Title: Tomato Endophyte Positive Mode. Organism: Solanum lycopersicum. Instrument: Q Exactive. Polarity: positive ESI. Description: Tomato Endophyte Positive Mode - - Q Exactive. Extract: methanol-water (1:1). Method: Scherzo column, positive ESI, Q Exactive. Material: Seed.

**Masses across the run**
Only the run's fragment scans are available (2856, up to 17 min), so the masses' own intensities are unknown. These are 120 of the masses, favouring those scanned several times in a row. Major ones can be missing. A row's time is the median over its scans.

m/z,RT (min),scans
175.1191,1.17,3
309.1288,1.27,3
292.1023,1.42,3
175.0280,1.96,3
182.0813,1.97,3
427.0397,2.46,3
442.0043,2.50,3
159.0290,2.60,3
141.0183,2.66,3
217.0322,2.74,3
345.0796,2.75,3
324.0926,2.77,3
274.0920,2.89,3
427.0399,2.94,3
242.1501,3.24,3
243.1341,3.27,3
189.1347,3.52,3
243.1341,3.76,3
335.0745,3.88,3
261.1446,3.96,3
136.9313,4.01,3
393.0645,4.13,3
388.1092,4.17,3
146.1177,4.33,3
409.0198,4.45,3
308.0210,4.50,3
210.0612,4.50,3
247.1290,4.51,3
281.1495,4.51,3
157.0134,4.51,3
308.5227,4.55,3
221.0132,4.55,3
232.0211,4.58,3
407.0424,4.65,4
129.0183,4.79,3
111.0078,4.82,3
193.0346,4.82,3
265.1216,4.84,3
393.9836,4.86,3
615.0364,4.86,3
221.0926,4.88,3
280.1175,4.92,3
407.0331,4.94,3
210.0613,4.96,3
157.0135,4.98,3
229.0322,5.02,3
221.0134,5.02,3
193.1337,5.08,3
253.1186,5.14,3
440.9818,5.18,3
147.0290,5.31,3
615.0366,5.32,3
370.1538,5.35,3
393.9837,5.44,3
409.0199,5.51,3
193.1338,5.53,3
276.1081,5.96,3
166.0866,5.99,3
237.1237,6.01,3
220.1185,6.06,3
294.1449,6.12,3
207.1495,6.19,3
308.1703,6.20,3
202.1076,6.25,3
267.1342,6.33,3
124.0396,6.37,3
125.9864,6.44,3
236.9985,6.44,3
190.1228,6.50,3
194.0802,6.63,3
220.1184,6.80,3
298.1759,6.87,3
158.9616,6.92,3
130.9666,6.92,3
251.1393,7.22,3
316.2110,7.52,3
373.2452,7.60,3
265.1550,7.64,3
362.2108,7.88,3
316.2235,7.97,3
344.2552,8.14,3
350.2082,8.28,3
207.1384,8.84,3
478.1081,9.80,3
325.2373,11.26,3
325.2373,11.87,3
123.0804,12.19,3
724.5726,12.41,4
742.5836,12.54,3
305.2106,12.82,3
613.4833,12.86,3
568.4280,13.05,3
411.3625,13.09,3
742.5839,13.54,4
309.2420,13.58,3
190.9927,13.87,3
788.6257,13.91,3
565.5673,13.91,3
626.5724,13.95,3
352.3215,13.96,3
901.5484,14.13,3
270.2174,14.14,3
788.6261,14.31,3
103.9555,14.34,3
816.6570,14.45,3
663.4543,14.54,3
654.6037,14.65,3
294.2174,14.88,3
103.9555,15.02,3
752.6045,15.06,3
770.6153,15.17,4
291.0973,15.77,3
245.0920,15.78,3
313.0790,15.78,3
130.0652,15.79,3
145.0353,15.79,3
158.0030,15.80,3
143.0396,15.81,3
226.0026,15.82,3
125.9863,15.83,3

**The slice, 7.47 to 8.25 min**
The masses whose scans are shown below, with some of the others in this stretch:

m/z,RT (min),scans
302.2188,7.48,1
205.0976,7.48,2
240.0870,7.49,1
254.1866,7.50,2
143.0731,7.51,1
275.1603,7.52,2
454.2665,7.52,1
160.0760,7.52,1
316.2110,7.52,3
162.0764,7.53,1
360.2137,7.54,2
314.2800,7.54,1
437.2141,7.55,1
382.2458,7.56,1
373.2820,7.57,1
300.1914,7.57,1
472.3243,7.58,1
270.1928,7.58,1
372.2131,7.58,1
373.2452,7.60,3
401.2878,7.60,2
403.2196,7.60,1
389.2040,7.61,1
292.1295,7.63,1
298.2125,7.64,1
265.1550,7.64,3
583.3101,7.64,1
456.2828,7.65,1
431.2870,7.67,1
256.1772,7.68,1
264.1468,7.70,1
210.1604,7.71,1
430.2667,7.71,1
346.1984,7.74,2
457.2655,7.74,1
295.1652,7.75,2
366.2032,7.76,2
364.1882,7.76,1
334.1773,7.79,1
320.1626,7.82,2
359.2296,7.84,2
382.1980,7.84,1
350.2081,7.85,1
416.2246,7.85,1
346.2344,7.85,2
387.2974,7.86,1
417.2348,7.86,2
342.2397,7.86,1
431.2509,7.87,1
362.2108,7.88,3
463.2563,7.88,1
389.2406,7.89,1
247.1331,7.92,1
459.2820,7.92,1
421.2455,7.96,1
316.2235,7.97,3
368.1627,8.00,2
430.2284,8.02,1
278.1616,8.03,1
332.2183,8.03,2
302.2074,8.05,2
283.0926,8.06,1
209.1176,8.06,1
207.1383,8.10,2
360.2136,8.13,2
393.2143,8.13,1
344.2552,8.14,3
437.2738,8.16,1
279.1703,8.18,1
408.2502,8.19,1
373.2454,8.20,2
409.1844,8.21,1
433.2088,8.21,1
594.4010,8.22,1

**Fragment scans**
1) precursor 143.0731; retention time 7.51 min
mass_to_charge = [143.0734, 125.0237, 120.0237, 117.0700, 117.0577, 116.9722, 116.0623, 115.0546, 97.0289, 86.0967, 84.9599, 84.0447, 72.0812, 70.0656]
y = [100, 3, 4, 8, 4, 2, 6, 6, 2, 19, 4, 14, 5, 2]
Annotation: Neutral losses: HCN to 116.0623. Low-mass fragments fit 115.0546 C9H7+.

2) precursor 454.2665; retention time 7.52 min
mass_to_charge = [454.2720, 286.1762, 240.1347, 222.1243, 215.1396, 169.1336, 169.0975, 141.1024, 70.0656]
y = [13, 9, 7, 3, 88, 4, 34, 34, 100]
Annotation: Likely CC(N)C(=O)N1CCCC1C(=O)NC(C)C(=O)N1CCCC1C(=O)NC(C(=O)O)C(C)C or a close isomer (C21H35N5O6, [M+H]+).

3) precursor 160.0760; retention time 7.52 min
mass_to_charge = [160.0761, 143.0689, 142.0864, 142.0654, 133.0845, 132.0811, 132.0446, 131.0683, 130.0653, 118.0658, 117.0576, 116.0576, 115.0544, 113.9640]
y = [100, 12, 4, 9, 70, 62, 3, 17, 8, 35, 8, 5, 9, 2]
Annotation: Neutral losses: H2O to 142.0654, CO to 132.0811, C2H2O to 118.0658, CH3NO to 115.0544. Fragment formulas: 132.0811 C9H10N+, 118.0658 C8H8N+. C10H10NO+; most likely C10H9NO as [M+H]+. No structure assigned.

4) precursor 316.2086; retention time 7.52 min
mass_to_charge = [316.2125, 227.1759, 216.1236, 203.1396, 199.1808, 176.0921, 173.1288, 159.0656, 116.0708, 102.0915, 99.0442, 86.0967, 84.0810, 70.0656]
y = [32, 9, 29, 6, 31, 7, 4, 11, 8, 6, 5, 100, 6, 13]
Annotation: Low-mass fragments fit 116.0708 C5H10NO2+, 102.0915 C5H12NO+, 86.0967 C5H12N+, 84.0810 C5H10N+, 70.0656 C4H8N+.

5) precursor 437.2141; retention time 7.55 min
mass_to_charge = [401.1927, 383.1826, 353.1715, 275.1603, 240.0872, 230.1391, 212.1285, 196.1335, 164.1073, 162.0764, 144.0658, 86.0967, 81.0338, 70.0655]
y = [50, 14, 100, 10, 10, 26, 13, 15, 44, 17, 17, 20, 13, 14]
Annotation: Neutral losses: 2 H2O to 401.1927, 3 H2O to 383.1826, C6H10O5 to 275.1603. Peaks explained: 401.1927 C18H29N2O8+, 353.1715 C17H25N2O6+. C18H33N2O10+; most likely C18H32N2O10 as [M+H]+. No structure assigned.

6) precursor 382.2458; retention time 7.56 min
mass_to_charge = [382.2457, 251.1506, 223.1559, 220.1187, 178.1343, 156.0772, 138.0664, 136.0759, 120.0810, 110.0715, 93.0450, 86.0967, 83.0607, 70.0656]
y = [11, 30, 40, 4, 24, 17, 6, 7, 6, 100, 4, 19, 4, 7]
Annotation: C18H32N5O4+; most likely C18H31N5O4 as [M+H]+. No structure assigned.
Possible structures for C18H31N5O4 [M+H]+ (probability): 0.15 CC(C)CC(N)C(=O)NC(Cc1cnc[nH]1)C(=O)NC(CC(C)C)C(=O)O; 0.09 CCC(C)C(NC(=O)C(Cc1cnc[nH]1)NC(=O)C(N)CC(C)C)C(=O)O; 0.05 CCC(C)C(N)C(=O)NC(Cc1cnc[nH]1)C(=O)NC(CC(C)C)C(=O)O; 0.04 CCC(C)C(N)C(=O)NC(Cc1cnc[nH]1)C(=O)NC(C(=O)O)C(C)CC; 0.67 not listed

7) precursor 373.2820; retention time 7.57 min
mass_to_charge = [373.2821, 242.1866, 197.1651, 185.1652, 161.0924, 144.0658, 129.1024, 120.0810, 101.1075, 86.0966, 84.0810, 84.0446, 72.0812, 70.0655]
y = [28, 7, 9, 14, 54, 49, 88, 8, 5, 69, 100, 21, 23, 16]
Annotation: Assigned ions: 129.1024 C6H13N2O+, 84.0810 C5H10N+. Tentatively Leu-Lys-Leu, CC(C)CC(N)C(=O)NC(CCCCN)C(=O)NC(CC(C)C)C(=O)O or a related isomer (C18H36N4O4, [M+H]+).

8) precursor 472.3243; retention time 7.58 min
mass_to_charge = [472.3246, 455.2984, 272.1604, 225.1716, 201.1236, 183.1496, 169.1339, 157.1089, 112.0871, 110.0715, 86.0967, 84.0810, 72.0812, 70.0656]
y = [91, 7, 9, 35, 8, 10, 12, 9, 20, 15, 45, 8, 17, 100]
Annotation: C21H42N7O5+; most likely C21H41N7O5 as [M+H]+. No structure assigned.

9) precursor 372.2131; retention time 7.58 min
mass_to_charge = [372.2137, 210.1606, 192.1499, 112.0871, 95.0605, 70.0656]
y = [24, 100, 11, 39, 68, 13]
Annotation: Neutral losses: C6H10O5 to 210.1606, C6H12O6 to 192.1499. Assigned product ions: 210.1606 C11H20N3O+, 192.1499 C11H18N3+, 112.0871 C5H10N3+, 95.0605 C5H7N2+, 70.0656 C4H8N+. C17H30N3O6+; most likely C17H29N3O6 as [M+H]+. No structure assigned.
Possible structures for C17H29N3O6 [M+H]+ (probability): 0.13 CCCCCC(=O)NCCc1cncn1C1OC(CO)C(O)C(O)C1O (in silico); 0.87 not listed

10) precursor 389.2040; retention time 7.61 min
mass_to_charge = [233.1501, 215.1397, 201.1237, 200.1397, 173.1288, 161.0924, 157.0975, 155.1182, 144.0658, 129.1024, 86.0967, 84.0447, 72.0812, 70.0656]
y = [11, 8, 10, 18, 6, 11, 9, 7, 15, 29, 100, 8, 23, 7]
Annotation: Tentatively Gln-Leu-Glu, CC(C)CC(NC(=O)C(N)CCC(N)=O)C(=O)NC(CCC(=O)O)C(=O)O or a related isomer (C16H28N4O7, [M+H]+). A better scan would help confirm this.
Possible structures for C16H28N4O7 [M+H]+ (probability): 0.33 Gln-Leu-Glu, CC(C)CC(NC(=O)C(N)CCC(N)=O)C(=O)NC(CCC(=O)O)C(=O)O; 0.03 Gln-Ile-Glu, CCC(C)C(NC(=O)C(N)CCC(N)=O)C(=O)NC(CCC(=O)O)C(=O)O; 0.64 not listed

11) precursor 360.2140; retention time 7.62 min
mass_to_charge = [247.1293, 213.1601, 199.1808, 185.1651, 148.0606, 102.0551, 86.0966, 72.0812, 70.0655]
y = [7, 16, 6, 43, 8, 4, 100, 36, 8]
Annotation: Fragments: 213.1601 C11H21N2O2+, 185.1651 C10H21N2O+, 86.0966 C5H12N+, 72.0812 C4H10N+. Tentatively Ile-Val-Glu, CCC(C)C(N)C(=O)NC(C(=O)NC(CCC(=O)O)C(=O)O)C(C)C or a related isomer (C16H29N3O6, [M+H]+).
Possible structures for C16H29N3O6 [M+H]+ (probability): 0.29 Ile-Val-Glu, CCC(C)C(N)C(=O)NC(C(=O)NC(CCC(=O)O)C(=O)O)C(C)C; 0.06 Leu-Val-Glu, CC(C)CC(N)C(=O)NC(C(=O)NC(CCC(=O)O)C(=O)O)C(C)C; 0.04 Val-Ile-Glu, CCC(C)C(NC(=O)C(N)C(C)C)C(=O)NC(CCC(=O)O)C(=O)O; 0.61 not listed

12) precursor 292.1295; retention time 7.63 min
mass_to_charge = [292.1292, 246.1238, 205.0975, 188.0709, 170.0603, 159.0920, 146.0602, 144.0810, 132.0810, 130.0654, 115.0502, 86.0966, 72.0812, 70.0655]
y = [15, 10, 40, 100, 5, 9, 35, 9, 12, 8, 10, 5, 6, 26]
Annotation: Tentatively NC(CO)C(=O)NC(Cc1c[nH]c2ccccc12)C(=O)O or a related isomer (C14H17N3O4, [M+H]+).

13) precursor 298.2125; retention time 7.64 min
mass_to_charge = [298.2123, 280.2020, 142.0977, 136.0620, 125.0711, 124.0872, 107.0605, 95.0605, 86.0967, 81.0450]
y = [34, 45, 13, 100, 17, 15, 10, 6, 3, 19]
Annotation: Neutral losses: H2O to 280.2020. Tentative composition C15H28N3O3+. A better scan would help confirm this.

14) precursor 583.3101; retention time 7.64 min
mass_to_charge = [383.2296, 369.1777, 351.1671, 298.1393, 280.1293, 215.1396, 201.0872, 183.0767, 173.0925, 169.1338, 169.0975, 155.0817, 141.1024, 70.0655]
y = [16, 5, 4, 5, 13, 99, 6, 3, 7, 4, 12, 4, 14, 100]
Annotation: C26H43N6O9+; most likely C26H42N6O9 as [M+H]+. No structure assigned.

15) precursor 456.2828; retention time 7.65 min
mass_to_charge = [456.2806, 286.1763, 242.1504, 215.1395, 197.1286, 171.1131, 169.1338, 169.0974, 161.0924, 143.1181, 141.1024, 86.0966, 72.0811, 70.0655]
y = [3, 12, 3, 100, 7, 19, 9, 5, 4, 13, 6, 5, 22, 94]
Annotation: Tentatively CC(N)C(=O)NC(C)C(=O)N1CCCC1C(=O)NC(C(=O)NC(C(=O)O)C(C)C)C(C)C or a related isomer (C21H37N5O6, [M+H]+).

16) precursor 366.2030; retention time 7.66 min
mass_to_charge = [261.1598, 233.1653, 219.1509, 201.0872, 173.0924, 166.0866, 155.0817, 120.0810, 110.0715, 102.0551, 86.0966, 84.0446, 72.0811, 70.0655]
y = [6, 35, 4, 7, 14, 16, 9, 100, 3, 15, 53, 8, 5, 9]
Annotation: Fragments: 233.1653 C14H21N2O+, 120.0810 C8H10N+, 86.0966 C5H12N+. Tentatively Phe-Leu-Ser, CC(C)CC(NC(=O)C(N)Cc1ccccc1)C(=O)NC(CO)C(=O)O or a related isomer (C18H27N3O5, [M+H]+).
Possible structures for C18H27N3O5 [M+H]+ (probability): 0.17 Phe-Ile-Ser, CCC(C)C(NC(=O)C(N)Cc1ccccc1)C(=O)NC(CO)C(=O)O; 0.17 Phe-Leu-Ser, CC(C)CC(NC(=O)C(N)Cc1ccccc1)C(=O)NC(CO)C(=O)O; 0.03 Leu-Phe-Ser, CC(C)CC(N)C(=O)NC(Cc1ccccc1)C(=O)NC(CO)C(=O)O; 0.63 not listed

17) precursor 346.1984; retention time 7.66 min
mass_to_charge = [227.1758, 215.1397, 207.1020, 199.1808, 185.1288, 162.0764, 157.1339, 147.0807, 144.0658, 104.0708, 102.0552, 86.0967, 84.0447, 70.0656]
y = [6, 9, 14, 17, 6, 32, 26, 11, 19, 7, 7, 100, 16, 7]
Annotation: Tentative composition C15H28N3O6+.

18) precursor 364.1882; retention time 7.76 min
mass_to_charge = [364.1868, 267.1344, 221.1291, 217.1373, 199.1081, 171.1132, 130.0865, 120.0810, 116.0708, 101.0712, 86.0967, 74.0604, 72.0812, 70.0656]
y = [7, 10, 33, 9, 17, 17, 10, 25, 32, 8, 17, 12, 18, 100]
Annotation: Assigned product ions: 221.1291 C12H17N2O2+, 120.0810 C8H10N+, 116.0708 C5H10NO2+, 70.0656 C4H8N+. Tentatively Thr-Phe-Pro, CC(O)C(N)C(=O)NC(Cc1ccccc1)C(=O)N1CCCC1C(=O)O or a related isomer (C18H25N3O5, [M+H]+).
Possible structures for C18H25N3O5 [M+H]+ (probability): 0.41 Thr-Phe-Pro, CC(O)C(N)C(=O)NC(Cc1ccccc1)C(=O)N1CCCC1C(=O)O; 0.04 Pro-Thr-Phe, CC(O)C(NC(=O)C1CCCN1)C(=O)NC(Cc1ccccc1)C(=O)O; 0.03 Phe-Thr-Pro, CC(O)C(NC(=O)C(N)Cc1ccccc1)C(=O)N1CCCC1C(=O)O; 0.52 not listed

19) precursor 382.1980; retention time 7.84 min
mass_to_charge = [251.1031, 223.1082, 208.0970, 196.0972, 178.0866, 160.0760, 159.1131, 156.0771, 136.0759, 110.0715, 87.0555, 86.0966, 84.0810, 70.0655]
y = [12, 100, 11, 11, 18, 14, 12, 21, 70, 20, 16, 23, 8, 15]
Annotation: Fragment formulas: 223.1082 C11H15N2O3+, 136.0759 C8H10NO+, 86.0966 C5H12N+. Tentatively Ser-Tyr-Ile, CCC(C)C(NC(=O)C(Cc1ccc(O)cc1)NC(=O)C(N)CO)C(=O)O or a related isomer (C18H27N3O6, [M+H]+).
Possible structures for C18H27N3O6 [M+H]+ (probability): 0.17 Ser-Tyr-Ile, CCC(C)C(NC(=O)C(Cc1ccc(O)cc1)NC(=O)C(N)CO)C(=O)O; 0.13 Ser-Tyr-Leu, CC(C)CC(NC(=O)C(Cc1ccc(O)cc1)NC(=O)C(N)CO)C(=O)O; 0.70 not listed

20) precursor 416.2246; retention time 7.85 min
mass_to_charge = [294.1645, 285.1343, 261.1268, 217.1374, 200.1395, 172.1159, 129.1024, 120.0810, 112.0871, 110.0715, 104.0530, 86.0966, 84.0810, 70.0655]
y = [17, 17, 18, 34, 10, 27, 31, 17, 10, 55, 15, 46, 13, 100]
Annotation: Low-mass fragments fit 129.1024 C6H13N2O+, 120.0810 C8H10N+, 110.0715 C5H8N3+, 86.0966 C5H12N+, 70.0655 C4H8N+.

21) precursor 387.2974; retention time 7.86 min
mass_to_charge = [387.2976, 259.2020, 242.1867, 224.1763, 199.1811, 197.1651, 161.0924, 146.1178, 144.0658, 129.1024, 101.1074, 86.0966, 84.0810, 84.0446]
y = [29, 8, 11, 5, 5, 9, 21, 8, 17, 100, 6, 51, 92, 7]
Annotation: C19H39N4O4+; most likely C19H38N4O4 as [M+H]+. No structure assigned. Likely class: Polypeptides.

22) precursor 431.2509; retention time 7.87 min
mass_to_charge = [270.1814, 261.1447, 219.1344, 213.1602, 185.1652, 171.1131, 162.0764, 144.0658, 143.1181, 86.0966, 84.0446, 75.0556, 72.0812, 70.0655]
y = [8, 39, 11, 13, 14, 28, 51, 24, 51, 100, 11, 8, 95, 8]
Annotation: C19H35N4O7+; most likely C19H34N4O7 as [M+H]+. No structure assigned.

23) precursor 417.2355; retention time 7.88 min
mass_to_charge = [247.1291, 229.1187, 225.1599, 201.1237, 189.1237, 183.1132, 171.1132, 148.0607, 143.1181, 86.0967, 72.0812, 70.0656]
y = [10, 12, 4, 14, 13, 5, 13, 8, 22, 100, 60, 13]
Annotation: C18H33N4O7+; most likely C18H32N4O7 as [M+H]+. No structure assigned. Likely class: Polypeptides.
Possible structures for C18H32N4O7 [M+H]+ (probability): 0.10 CC(C)CC(NC(=O)CN)C(=O)NC(C(=O)NC(CCC(=O)O)C(=O)O)C(C)C (in silico); 0.03 CCC(C)C(NC(=O)CN)C(=O)NC(C(=O)NC(CCC(=O)O)C(=O)O)C(C)C (in silico); 0.87 not listed

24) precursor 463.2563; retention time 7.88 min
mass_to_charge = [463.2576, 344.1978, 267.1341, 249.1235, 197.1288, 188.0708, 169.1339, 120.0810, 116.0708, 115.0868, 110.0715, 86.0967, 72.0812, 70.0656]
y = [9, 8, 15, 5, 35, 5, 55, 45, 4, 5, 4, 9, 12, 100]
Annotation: C23H35N4O6+; most likely C23H34N4O6 as [M+H]+. No structure assigned.
Possible structures for C23H34N4O6 [M+H]+ (probability): 0.16 CC(C)C(NC(=O)C1CCCN1)C(=O)NC(Cc1ccccc1)C(=O)NC(C(=O)O)C(C)O (in silico); 0.84 not listed

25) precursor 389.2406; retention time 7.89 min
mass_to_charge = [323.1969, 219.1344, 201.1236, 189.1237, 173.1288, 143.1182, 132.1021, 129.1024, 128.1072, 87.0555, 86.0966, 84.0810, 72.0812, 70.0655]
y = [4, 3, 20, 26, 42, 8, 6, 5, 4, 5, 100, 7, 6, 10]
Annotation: Assigned product ions: 201.1236 C9H17N2O3+, 189.1237 C8H17N2O3+, 173.1288 C8H17N2O2+, 86.0966 C5H12N+. C17H33N4O6+; most likely C17H32N4O6 as [M+H]+. No structure assigned.

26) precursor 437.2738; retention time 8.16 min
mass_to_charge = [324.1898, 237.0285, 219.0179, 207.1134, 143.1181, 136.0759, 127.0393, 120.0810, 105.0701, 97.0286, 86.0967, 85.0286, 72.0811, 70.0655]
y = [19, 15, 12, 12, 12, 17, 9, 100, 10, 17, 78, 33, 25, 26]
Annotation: Low-mass fragments fit 120.0810 C8H10N+, 86.0967 C5H12N+, 85.0286 C4H5O2+, 72.0811 C4H10N+, 70.0655 C4H8N+.

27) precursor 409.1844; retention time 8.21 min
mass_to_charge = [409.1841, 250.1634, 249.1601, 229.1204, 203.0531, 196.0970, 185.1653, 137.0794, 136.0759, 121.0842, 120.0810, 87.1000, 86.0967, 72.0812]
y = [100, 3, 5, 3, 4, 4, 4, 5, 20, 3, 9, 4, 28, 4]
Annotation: Neutral losses: C6H12O6 to 229.1204. Low-mass fragments fit 136.0759 C8H10NO+, 120.0810 C8H10N+, 86.0967 C5H12N+, 72.0812 C4H10N+.

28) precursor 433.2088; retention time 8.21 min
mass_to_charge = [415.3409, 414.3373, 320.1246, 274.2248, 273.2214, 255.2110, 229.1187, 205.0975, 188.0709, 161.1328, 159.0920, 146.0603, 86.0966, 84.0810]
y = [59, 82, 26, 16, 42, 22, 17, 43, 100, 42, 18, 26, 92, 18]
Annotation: C21H29N4O6+; most likely C21H28N4O6 as [M+H]+. No structure assigned. A better scan would help confirm this.
Possible structures for C21H28N4O6 [M+H]+ (probability): 0.49 CCC(C)C(N)C(=O)NC(CC(=O)O)C(=O)NC(Cc1c[nH]c2ccccc12)C(=O)O; 0.51 not listed

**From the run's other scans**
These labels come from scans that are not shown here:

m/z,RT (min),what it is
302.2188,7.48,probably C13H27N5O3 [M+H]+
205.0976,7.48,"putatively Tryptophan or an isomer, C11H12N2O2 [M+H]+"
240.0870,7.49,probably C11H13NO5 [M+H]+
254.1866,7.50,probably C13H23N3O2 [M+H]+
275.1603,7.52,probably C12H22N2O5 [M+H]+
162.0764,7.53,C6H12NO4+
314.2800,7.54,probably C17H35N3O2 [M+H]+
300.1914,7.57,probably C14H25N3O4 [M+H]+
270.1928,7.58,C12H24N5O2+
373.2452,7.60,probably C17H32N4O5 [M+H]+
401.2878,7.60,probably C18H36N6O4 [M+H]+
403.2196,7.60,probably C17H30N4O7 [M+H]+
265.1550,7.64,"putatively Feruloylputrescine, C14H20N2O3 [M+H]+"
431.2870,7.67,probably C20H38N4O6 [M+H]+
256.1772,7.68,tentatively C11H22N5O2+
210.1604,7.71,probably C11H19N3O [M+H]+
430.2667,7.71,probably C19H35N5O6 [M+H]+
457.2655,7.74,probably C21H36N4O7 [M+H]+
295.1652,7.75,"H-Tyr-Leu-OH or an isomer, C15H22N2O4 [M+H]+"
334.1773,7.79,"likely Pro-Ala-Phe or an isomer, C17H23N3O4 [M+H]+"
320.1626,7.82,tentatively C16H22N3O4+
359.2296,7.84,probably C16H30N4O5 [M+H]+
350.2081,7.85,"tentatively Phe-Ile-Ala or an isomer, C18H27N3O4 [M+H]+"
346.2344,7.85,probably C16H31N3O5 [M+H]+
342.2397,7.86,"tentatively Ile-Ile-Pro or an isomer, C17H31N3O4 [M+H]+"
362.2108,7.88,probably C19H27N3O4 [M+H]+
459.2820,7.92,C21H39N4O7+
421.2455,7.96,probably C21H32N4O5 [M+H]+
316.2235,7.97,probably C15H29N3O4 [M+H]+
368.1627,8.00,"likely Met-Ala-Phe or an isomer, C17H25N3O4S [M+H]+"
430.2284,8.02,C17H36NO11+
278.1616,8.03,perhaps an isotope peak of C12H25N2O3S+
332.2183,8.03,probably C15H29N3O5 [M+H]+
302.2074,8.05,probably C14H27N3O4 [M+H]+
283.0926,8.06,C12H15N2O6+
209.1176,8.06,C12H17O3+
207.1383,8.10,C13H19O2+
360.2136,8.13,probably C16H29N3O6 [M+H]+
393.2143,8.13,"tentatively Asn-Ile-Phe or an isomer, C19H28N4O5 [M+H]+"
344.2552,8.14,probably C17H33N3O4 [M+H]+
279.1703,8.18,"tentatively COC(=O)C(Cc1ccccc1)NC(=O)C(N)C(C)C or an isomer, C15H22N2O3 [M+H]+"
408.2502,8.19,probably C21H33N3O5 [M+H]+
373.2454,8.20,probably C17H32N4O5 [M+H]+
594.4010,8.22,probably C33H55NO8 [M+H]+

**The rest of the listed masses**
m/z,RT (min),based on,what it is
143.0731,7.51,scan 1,no label
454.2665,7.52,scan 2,"likely CC(N)C(=O)N1CCCC1C(=O)NC(C)C(=O)N1CCCC1C(=O)NC(C(=O)O)C(C)C or an isomer, C21H35N5O6 [M+H]+"
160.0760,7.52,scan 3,probably C10H9NO [M+H]+
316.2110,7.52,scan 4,no label
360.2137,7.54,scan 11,"tentatively Ile-Val-Glu or an isomer, C16H29N3O6 [M+H]+"
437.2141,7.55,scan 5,probably C18H32N2O10 [M+H]+
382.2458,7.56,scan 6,probably C18H31N5O4 [M+H]+
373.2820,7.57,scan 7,"tentatively Leu-Lys-Leu or an isomer, C18H36N4O4 [M+H]+"
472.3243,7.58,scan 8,probably C21H41N7O5 [M+H]+
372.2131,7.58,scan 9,probably C17H29N3O6 [M+H]+
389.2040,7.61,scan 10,"tentatively Gln-Leu-Glu or an isomer, C16H28N4O7 [M+H]+"
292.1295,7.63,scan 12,"tentatively NC(CO)C(=O)NC(Cc1c[nH]c2ccccc12)C(=O)O or an isomer, C14H17N3O4 [M+H]+"
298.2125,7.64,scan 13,tentatively C15H28N3O3+
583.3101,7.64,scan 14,probably C26H42N6O9 [M+H]+
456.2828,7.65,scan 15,"tentatively CC(N)C(=O)NC(C)C(=O)N1CCCC1C(=O)NC(C(=O)NC(C(=O)O)C(C)C)C(C)C or an isomer, C21H37N5O6 [M+H]+"
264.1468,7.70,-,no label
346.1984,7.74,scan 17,tentatively C15H28N3O6+
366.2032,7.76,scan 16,"tentatively Phe-Leu-Ser or an isomer, C18H27N3O5 [M+H]+"
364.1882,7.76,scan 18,"tentatively Thr-Phe-Pro or an isomer, C18H25N3O5 [M+H]+"
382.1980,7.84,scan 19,"tentatively Ser-Tyr-Ile or an isomer, C18H27N3O6 [M+H]+"
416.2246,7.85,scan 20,no label
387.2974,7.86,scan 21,probably C19H38N4O4 [M+H]+
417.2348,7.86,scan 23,probably C18H32N4O7 [M+H]+
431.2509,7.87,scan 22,probably C19H34N4O7 [M+H]+
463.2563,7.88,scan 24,probably C23H34N4O6 [M+H]+
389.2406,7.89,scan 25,probably C17H32N4O6 [M+H]+
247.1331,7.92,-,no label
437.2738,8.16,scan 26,no label
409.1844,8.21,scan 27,no label
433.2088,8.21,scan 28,probably C21H28N4O6 [M+H]+